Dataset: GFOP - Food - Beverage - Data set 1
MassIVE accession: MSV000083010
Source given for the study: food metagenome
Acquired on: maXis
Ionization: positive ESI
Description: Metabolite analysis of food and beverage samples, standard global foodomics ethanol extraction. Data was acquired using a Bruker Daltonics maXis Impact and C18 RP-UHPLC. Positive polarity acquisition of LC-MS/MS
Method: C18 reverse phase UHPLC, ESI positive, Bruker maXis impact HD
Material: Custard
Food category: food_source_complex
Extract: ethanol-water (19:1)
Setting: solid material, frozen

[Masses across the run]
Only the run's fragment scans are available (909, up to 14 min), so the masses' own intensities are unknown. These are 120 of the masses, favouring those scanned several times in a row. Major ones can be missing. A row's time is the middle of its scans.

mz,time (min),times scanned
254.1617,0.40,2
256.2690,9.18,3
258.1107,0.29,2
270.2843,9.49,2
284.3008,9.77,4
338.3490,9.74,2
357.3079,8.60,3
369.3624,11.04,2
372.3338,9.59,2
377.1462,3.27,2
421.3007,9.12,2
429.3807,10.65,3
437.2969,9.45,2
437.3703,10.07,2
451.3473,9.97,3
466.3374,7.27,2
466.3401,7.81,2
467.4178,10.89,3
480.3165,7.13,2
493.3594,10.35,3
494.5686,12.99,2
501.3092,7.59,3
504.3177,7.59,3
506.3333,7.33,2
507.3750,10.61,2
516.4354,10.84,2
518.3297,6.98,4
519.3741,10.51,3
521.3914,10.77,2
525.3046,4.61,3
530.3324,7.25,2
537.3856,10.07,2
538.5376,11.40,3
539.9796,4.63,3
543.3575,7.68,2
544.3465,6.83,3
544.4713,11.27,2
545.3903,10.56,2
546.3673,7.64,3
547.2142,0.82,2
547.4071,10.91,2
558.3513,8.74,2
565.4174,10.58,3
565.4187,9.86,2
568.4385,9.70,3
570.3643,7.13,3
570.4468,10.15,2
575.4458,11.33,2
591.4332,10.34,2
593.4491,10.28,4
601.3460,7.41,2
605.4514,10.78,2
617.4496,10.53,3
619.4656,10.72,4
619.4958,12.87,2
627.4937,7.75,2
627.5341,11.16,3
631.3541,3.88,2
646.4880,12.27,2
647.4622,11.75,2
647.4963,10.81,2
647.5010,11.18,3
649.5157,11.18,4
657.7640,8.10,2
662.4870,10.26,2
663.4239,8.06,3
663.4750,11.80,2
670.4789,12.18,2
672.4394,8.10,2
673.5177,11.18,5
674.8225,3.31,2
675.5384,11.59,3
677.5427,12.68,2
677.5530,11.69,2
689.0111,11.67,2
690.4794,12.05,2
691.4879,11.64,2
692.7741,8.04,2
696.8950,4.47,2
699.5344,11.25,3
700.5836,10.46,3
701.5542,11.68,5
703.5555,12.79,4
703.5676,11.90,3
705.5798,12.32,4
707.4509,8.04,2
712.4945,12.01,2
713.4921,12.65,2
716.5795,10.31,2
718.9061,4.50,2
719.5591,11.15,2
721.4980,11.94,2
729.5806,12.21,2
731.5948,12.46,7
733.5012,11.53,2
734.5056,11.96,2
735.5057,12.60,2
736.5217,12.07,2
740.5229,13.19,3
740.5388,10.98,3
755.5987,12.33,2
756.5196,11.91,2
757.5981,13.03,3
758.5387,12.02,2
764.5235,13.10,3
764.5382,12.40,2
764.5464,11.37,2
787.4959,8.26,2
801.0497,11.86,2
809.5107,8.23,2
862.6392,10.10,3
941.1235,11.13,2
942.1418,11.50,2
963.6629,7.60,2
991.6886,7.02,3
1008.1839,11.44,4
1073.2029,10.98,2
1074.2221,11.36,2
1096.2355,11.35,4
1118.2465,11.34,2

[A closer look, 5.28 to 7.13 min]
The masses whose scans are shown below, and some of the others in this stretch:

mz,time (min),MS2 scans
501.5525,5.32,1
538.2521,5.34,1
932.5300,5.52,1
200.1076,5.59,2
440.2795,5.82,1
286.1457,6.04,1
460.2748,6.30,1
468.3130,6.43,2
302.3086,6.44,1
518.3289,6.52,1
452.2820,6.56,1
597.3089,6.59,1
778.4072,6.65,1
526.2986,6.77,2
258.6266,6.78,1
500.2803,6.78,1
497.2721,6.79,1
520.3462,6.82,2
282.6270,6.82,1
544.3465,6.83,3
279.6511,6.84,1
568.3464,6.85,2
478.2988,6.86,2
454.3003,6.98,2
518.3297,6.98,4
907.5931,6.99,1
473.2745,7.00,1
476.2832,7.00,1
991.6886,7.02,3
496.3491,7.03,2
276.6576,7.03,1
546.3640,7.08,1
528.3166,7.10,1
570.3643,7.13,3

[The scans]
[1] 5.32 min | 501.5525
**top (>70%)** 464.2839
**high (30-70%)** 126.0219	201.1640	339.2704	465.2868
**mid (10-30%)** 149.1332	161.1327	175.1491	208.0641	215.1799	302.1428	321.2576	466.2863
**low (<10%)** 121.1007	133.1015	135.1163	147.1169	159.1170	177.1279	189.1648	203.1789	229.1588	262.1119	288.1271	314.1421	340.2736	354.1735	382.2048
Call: Fragments with one fitting formula: 161.1327 C12H17+, 159.1170 C12H15+, 149.1332 C11H17+, 147.1169 C11H15+, 133.1015 C10H13+.

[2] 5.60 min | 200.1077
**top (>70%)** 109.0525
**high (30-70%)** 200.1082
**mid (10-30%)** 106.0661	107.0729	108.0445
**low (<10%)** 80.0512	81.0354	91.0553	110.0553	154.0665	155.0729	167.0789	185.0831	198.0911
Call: [M+H]+ of C13H13NO; a weak lead is 3-(4-methylanilino)phenol, Cc1ccc(Nc2cccc(O)c2)cc1 or something close to it. Likely class: Benzene and substituted derivatives.
Fragment ions:
- 106.0661 C7H8N+
- 107.0729 C7H9N+•
- 108.0445 C6H6NO+
- 109.0525 C6H7NO+•
- 200.1082 precursor

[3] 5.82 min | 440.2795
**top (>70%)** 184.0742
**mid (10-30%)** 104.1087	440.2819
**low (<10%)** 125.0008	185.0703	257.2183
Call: Likely the lipid LPC 12:0 (C20H42NO7P, [M+H]+). This scan alone may not settle the call.
Fragment ions:
- 125.0008 C2H6O4P+
- 184.0742 C5H15NO4P+
- 440.2819 precursor

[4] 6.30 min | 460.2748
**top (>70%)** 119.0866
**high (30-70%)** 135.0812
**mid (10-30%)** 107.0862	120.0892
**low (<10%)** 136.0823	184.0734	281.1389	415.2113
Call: Fragments with one fitting formula: 135.0812 C9H11O+, 119.0866 C9H11+, 107.0862 C8H11+. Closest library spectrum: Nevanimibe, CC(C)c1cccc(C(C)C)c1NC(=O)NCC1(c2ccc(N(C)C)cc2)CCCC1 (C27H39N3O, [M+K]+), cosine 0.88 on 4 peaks; too weak to name it.

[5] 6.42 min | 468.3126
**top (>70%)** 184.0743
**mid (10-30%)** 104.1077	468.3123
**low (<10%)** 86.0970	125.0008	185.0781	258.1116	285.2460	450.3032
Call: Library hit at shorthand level: LPC 14:0 | C22H46NO7P | [M+H]+.
Fragment ions:
- 86.0970 C5H12N+
- 104.1077 C5H14NO+
- 125.0008 C2H6O4P+
- 184.0743 C5H15NO4P+
- 258.1116 C8H21NO6P+
- 468.3123 precursor

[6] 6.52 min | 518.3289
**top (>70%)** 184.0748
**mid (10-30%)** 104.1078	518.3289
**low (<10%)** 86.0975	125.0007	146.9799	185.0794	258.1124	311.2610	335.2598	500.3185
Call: C26H49NO7P+; most likely C26H48NO7P as [M+H]+. No structure assigned. Likely class: Glycerophospholipids.
Fragment ions:
- 104.1078 C5H14NO+
- 125.0007 C2H6O4P+
- 518.3289 precursor

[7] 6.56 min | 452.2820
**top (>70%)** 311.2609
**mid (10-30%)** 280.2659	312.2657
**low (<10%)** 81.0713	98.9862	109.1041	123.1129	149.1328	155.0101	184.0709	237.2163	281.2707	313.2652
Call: Tentatively the lipid LPE 16:1 (C21H42NO7P, [M+H]+).
Fragment ions:
- 149.1328 C11H17+
- 155.0101 C3H8O5P+
- 280.2659 C18H34NO+
- 311.2609 C19H35O3+

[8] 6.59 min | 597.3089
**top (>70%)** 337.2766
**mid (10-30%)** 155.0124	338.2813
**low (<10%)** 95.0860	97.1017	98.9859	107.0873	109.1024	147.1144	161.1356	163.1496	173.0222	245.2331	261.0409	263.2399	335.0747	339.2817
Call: Tentatively the lipid LPI 18:2 (C27H49O12P, [M+H]+).
Fragment ions:
- 173.0222 C3H10O6P+
- 261.0409 C13H9O6+
- 335.0747 C9H20O11P+
- 337.2766 C21H37O3+

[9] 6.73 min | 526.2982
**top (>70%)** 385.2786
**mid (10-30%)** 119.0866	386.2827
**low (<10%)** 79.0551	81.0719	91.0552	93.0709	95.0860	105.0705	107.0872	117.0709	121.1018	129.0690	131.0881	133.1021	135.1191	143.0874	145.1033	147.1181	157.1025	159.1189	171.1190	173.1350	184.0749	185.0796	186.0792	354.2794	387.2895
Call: The ion is C27H45NO7P+.

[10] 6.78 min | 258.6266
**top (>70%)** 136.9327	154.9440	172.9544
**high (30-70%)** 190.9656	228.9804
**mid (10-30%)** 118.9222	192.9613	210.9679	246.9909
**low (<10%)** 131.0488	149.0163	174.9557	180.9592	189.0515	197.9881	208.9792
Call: Reads as inorganic or metal-containing ion.

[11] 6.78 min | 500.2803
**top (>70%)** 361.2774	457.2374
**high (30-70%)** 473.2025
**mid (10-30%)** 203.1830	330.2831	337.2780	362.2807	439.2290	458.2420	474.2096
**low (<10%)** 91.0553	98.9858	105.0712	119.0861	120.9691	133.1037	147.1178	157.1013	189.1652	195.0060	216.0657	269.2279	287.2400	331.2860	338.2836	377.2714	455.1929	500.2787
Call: Fragments with one fitting formula: 147.1178 C11H15+, 119.0861 C9H11+, 91.0553 C7H7+.

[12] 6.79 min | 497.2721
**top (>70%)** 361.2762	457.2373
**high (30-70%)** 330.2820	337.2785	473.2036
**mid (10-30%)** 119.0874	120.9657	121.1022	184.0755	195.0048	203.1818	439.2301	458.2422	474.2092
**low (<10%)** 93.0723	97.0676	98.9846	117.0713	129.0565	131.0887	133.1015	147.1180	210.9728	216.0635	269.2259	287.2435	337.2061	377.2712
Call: Fragments with one fitting formula: 147.1180 C11H15+, 133.1015 C10H13+, 121.1022 C9H13+, 117.0713 C9H9+.

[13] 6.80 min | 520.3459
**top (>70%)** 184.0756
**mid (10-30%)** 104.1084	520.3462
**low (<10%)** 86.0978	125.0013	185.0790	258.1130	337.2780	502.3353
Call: C26H51NO7P+; most likely C26H50NO7P as [M+H]+. No structure assigned. Likely class: Glycerophospholipids.
Fragment ions:
- 104.1084 C5H14NO+
- 184.0756 C12H10NO+
- 520.3462 precursor

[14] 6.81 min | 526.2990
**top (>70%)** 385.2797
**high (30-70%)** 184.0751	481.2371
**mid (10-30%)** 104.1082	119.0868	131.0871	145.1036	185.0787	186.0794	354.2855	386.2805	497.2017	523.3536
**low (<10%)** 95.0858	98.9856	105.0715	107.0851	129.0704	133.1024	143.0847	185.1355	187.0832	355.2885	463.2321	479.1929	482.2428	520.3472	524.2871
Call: Losses from the precursor: C2H8NO4P to 385.2797. Fragments with one fitting formula: 133.1024 C10H13+, 129.0704 C10H9+, 119.0868 C9H11+, 104.1082 C5H14NO+, 95.0858 C7H11+. Commonly read as 104.1082 (choline), though other structures fit.

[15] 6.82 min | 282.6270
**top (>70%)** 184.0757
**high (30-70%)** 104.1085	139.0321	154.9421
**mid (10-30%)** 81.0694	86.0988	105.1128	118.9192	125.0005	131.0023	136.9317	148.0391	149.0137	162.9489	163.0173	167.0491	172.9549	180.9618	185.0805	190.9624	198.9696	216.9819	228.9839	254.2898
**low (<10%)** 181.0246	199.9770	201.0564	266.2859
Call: Reads as inorganic or metal-containing ion.

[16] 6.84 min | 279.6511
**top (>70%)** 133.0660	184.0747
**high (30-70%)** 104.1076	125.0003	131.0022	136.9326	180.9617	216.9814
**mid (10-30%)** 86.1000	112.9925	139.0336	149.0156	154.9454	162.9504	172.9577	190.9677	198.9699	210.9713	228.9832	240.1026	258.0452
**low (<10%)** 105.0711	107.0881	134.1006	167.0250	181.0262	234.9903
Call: Unassigned.

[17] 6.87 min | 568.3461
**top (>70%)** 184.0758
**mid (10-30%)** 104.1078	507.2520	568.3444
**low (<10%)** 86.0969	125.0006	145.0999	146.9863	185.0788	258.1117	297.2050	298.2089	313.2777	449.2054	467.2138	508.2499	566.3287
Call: Likely the lipid LPC 22:6 (C30H50NO7P, [M+H]+).
Fragment ions:
- 104.1078 C5H14NO+
- 125.0006 C2H6O4P+
- 184.0758 C12H10NO+
- 297.2050 C17H29O4+
- 568.3444 precursor

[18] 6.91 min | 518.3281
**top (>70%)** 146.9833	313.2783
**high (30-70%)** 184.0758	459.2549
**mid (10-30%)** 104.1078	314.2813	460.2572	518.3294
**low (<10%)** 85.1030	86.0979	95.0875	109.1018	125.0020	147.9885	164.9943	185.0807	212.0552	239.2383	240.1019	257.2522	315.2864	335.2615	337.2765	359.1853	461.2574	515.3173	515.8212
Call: Losses from the precursor: C3H9N to 459.2549. Fragments with one fitting formula: 104.1078 C5H14NO+. Commonly read as 104.1078 (choline), though other structures fit.

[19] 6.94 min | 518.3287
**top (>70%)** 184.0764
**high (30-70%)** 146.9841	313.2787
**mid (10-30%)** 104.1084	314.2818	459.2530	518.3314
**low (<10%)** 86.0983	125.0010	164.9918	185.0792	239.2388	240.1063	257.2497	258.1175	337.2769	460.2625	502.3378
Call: Losses from the precursor: C3H9N to 459.2530. Fragments with one fitting formula: 104.1084 C5H14NO+. Commonly read as 104.1084 (choline), though other structures fit.

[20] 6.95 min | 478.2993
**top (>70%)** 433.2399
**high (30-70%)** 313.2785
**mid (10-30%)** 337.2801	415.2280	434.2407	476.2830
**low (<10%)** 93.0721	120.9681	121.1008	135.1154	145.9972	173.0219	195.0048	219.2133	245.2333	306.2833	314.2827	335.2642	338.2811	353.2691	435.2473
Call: Losses from the precursor: C2H7N to 433.2399, C2H8NO4P to 337.2801.

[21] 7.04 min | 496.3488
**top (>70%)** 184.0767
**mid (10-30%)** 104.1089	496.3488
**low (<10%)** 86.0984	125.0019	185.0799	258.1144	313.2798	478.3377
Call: Tentative formulas, best first: C28H50NO4S+, score 0.11.

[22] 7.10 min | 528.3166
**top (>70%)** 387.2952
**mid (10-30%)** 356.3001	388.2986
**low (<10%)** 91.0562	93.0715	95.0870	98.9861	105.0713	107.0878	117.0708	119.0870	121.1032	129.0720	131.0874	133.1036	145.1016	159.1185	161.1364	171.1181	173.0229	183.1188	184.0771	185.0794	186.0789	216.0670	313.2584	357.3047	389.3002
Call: Losses from the precursor: C2H8NO4P to 387.2952. Fragments with one fitting formula: 145.1016 C11H13+, 119.0870 C9H11+, 105.0713 C8H9+.

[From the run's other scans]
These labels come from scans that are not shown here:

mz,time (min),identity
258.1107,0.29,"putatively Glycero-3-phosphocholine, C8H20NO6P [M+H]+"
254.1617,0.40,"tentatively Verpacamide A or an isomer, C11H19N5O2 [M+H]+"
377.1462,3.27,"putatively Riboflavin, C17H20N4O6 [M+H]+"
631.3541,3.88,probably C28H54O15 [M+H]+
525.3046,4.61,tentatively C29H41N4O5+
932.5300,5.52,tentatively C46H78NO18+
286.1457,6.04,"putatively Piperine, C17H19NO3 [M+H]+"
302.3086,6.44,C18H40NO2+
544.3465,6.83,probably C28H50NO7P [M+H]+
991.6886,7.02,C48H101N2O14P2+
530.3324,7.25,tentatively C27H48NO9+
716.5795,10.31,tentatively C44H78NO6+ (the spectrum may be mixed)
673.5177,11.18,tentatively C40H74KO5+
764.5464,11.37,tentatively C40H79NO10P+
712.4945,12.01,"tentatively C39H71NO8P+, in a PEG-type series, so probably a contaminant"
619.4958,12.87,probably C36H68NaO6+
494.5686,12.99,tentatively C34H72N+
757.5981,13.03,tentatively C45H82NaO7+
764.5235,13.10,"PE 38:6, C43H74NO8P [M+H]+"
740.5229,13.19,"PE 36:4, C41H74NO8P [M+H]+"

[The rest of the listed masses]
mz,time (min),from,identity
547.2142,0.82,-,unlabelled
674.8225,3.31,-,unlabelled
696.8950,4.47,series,"probably a PEG-type polymer or detergent, one of a series 44.026 Da apart in neutral mass"
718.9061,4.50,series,"probably a PEG-type polymer or detergent, one of a series 44.026 Da apart in neutral mass"
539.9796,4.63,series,"probably a PEG-type polymer or detergent, one of a series 44.026 Da apart in neutral mass"
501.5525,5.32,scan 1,unlabelled
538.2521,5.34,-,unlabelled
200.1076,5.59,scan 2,"tentatively 3-(4-methylanilino)phenol or an isomer, C13H13NO [M+H]+"
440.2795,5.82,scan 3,"likely LPC 12:0, C20H42NO7P [M+H]+, often an added standard"
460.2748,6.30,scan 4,unlabelled
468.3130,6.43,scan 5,"putatively LPC 14:0, C22H46NO7P [M+H]+"
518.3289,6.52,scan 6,probably C26H48NO7P [M+H]+
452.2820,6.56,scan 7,"tentatively LPE 16:1, C21H42NO7P [M+H]+"
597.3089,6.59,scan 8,"tentatively LPI 18:2, C27H49O12P [M+H]+"
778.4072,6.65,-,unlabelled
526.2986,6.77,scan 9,probably C27H45NO7P+
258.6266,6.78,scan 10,probably an inorganic or metal-containing ion
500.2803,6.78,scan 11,unlabelled
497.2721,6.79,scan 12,unlabelled
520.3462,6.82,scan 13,probably C26H50NO7P [M+H]+
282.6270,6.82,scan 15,probably an inorganic or metal-containing ion
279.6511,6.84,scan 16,unlabelled
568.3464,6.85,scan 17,"likely LPC 22:6, C30H50NO7P [M+H]+"
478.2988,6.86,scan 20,unlabelled
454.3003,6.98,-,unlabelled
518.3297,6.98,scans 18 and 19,unlabelled
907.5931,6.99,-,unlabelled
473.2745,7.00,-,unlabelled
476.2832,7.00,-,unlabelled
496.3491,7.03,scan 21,unlabelled
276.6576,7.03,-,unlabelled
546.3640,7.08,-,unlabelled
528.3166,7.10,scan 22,unlabelled
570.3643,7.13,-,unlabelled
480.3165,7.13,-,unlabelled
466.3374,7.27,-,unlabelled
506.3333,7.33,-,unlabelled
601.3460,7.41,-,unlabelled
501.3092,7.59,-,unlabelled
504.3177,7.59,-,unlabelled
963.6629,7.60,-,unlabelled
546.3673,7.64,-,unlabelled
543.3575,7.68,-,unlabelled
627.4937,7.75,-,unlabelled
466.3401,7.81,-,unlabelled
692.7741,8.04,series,"probably a PEG-type polymer or detergent, one of a series 44.026 Da apart in neutral mass"
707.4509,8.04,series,"probably a PEG-type polymer or detergent, one of a series 44.026 Da apart in neutral mass"
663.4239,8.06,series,"probably a PEG-type polymer or detergent, one of a series 44.026 Da apart in neutral mass"
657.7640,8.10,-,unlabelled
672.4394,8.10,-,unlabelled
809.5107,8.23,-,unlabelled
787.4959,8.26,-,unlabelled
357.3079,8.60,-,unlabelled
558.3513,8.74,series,"probably a PEG-type polymer or detergent, one of a series 44.026 Da apart in neutral mass"
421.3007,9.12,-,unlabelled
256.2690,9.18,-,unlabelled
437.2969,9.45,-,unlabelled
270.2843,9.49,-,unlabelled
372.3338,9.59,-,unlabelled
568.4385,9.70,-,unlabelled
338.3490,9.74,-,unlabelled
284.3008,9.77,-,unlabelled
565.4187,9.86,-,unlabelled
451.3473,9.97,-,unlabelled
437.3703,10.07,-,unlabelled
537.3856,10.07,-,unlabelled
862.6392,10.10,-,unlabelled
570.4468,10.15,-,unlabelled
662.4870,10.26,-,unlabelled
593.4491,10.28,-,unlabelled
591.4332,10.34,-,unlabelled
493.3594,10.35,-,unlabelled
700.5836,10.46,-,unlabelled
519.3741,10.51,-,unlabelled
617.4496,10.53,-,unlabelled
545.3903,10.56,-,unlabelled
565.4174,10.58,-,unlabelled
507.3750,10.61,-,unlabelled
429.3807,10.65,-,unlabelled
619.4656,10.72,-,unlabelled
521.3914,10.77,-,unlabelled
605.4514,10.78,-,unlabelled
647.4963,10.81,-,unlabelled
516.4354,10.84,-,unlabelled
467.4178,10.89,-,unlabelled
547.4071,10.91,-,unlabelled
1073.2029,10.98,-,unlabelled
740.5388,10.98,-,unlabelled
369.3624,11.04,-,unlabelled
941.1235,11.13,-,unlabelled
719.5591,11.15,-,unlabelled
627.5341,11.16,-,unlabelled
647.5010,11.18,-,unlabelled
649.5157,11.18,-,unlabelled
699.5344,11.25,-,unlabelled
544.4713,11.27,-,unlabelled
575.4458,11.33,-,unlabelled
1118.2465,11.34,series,"probably a PEG-type polymer or detergent, one of a series 44.026 Da apart in neutral mass"
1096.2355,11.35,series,"probably a PEG-type polymer or detergent, one of a series 44.026 Da apart in neutral mass"
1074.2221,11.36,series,"probably a PEG-type polymer or detergent, one of a series 44.026 Da apart in neutral mass"
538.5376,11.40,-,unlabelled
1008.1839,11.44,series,"probably a PEG-type polymer or detergent, one of a series 44.026 Da apart in neutral mass"
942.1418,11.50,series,"probably a PEG-type polymer or detergent, one of a series 44.026 Da apart in neutral mass"
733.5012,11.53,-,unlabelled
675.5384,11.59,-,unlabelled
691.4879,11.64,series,"probably a PEG-type polymer or detergent, one of a series 44.026 Da apart in neutral mass"
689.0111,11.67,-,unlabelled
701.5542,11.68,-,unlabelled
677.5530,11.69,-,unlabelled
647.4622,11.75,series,"probably a PEG-type polymer or detergent, one of a series 44.026 Da apart in neutral mass"
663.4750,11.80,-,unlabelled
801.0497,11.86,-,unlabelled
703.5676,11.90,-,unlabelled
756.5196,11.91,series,"probably a PEG-type polymer or detergent, one of a series 44.026 Da apart in neutral mass"
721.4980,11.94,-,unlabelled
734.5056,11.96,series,"probably a PEG-type polymer or detergent, one of a series 44.026 Da apart in neutral mass"
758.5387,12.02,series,"probably a PEG-type polymer or detergent, one of a series 44.026 Da apart in neutral mass"
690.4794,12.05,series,"probably a PEG-type polymer or detergent, one of a series 44.026 Da apart in neutral mass"
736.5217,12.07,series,"probably a PEG-type polymer or detergent, one of a series 44.026 Da apart in neutral mass"
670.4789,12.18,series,"probably a PEG-type polymer or detergent, one of a series 44.026 Da apart in neutral mass"
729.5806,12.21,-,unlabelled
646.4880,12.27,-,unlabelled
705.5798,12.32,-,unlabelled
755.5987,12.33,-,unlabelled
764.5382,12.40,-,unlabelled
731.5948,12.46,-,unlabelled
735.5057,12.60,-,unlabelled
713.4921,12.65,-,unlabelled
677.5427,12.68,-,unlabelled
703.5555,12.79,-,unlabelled